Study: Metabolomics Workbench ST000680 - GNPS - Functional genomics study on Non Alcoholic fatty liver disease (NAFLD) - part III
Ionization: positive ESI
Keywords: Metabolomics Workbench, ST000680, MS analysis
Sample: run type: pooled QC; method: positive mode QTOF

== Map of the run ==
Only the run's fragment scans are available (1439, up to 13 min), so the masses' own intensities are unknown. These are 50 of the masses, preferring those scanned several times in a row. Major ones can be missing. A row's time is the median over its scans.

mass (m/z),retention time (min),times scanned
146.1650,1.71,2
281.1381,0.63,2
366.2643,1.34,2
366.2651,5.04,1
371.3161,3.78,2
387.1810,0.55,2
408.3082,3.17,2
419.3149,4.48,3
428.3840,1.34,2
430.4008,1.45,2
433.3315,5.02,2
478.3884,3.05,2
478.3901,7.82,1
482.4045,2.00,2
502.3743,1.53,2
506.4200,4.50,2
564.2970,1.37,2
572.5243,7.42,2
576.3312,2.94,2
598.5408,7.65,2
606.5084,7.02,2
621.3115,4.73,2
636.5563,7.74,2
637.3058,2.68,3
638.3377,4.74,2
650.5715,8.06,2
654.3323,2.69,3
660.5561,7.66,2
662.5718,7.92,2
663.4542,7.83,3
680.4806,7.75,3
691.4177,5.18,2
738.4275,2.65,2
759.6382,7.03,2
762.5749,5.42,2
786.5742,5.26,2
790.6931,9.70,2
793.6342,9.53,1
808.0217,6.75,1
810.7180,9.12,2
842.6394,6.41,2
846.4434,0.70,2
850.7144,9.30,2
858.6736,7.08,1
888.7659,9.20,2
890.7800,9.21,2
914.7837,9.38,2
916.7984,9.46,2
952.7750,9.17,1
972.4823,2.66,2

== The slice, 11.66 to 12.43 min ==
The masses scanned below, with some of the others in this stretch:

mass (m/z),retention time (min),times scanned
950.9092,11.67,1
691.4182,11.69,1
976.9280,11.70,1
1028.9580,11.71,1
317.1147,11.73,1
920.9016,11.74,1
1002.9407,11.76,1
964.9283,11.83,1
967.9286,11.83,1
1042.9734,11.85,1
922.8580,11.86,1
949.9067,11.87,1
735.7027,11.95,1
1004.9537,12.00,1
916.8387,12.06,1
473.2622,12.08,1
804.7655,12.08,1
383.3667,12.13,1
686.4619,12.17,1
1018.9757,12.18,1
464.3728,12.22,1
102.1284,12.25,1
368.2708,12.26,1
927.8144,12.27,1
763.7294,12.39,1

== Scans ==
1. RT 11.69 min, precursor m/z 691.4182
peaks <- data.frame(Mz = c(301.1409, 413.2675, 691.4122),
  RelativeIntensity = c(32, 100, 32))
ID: Tentative composition C40H60NaO8+. This scan alone may not settle the call.
Assigned peaks:
  301.1409 C16H22NaO4+
  691.4122 C40H60NaO8+ precursor

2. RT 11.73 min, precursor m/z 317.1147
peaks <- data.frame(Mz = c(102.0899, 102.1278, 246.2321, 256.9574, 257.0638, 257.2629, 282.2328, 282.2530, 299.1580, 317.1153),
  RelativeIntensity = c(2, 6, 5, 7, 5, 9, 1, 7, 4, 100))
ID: Tentative composition C16H22KO4+. Another ion of the same compound would help confirm this.

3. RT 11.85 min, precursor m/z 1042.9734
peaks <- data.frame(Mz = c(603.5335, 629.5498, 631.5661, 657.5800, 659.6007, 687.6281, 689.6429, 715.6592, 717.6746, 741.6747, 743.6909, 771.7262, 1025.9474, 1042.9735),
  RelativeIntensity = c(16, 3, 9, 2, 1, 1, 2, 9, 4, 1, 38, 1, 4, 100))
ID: Tentative composition C67H128NO6+.
Assigned peaks:
  603.5335 C39H71O4+
  629.5498 C41H73O4+
  631.5661 C41H75O4+
  657.5800 C43H77O4+
  689.6429 C45H85O4+
  715.6592 C47H87O4+
  717.6746 C47H89O4+
  743.6909 C49H91O4+
  1025.9474 C67H125O6+
  1042.9735 C67H128NO6+ precursor

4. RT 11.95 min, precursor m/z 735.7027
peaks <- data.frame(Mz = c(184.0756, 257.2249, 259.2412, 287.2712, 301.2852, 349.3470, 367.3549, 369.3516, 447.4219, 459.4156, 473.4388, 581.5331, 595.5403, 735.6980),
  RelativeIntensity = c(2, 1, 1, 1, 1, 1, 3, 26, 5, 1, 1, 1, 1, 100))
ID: Probably CE 24:1, C51H90O2, as [M+H]+.
Assigned peaks:
  259.2412 C19H31+
  287.2712 C21H35+
  349.3470 C24H45O+
  367.3549 C24H47O2+
  369.3516 C27H45+
  447.4219 C30H55O2+
  581.5331 C40H69O2+
  735.6980 C51H91O2+ precursor

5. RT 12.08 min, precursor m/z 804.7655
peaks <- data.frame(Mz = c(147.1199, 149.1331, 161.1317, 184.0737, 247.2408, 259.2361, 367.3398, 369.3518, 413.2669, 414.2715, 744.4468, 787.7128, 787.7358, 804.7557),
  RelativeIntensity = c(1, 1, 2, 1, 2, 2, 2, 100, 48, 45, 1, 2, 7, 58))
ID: A weak lead: CE 28:3, C55H94O2, [M+NH4]+.
Assigned peaks:
  369.3518 C27H45+
  787.7358 C55H95O2+
  804.7557 C55H98NO2+ precursor

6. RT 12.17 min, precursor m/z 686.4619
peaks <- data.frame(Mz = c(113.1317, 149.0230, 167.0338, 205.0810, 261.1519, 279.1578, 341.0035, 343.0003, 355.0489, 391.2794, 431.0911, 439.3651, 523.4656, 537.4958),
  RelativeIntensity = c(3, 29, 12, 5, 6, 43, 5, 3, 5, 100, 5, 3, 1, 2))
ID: Tentative composition C40H64NO8+. Another ion of the same compound would help confirm this.

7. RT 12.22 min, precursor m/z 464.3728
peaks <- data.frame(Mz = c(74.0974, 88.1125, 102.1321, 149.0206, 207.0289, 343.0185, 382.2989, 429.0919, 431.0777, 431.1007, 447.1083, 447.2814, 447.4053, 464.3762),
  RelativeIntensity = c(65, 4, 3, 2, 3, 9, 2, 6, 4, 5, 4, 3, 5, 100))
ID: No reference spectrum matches. No confident formula. Fragments with one fitting formula: 88.1125 C5H14N+, 74.0974 C4H12N+.

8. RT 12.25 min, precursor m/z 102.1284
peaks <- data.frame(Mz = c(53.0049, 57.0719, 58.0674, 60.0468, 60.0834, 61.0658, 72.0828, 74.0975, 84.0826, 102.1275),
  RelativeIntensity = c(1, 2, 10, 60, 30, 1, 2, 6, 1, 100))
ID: Likely formula C6H15N ([M+H]+, ion C6H16N+).

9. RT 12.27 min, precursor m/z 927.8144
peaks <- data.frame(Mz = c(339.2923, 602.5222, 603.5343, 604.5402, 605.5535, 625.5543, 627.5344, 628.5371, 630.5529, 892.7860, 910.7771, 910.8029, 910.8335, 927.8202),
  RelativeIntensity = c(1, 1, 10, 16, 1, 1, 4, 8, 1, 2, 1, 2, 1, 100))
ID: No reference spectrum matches. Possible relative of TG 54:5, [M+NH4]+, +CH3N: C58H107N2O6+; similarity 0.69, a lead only. No confident formula.

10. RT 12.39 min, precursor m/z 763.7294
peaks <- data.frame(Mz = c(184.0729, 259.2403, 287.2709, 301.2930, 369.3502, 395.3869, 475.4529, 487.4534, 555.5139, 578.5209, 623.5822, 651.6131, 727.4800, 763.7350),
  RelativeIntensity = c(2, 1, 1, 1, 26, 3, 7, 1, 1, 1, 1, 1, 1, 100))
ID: Probably CE 26:1, C53H94O2, as [M+H]+.
Assigned peaks:
  369.3502 C27H45+
  395.3869 C26H51O2+
  475.4529 C32H59O2+
  487.4534 C33H59O2+
  555.5139 C38H67O2+
  763.7350 C53H95O2+ precursor

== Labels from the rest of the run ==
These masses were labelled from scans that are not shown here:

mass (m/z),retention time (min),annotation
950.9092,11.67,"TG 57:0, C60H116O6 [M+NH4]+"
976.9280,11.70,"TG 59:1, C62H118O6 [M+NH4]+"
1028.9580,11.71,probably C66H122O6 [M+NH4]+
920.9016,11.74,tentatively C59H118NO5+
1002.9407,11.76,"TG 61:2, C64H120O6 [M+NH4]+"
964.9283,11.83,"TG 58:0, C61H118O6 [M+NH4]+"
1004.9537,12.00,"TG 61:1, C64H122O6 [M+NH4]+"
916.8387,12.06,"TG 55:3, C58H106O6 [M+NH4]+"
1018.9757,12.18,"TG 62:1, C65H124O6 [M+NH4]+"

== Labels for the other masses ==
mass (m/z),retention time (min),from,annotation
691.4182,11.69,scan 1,tentatively C40H60NaO8+
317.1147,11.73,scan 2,tentatively C16H22KO4+
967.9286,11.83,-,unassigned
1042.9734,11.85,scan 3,tentatively C67H128NO6+
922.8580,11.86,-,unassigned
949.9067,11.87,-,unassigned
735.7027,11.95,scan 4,"likely CE 24:1, C51H90O2 [M+H]+"
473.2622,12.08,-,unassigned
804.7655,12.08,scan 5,"tentatively CE 28:3, C55H94O2 [M+NH4]+"
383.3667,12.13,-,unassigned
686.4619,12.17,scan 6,tentatively C40H64NO8+
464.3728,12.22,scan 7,unassigned
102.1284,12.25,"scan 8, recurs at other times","probably C6H15N [M+H]+ (perhaps background, or a peak's tail)"
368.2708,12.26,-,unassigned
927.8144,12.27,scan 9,unassigned
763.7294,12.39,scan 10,"likely CE 26:1, C53H94O2 [M+H]+"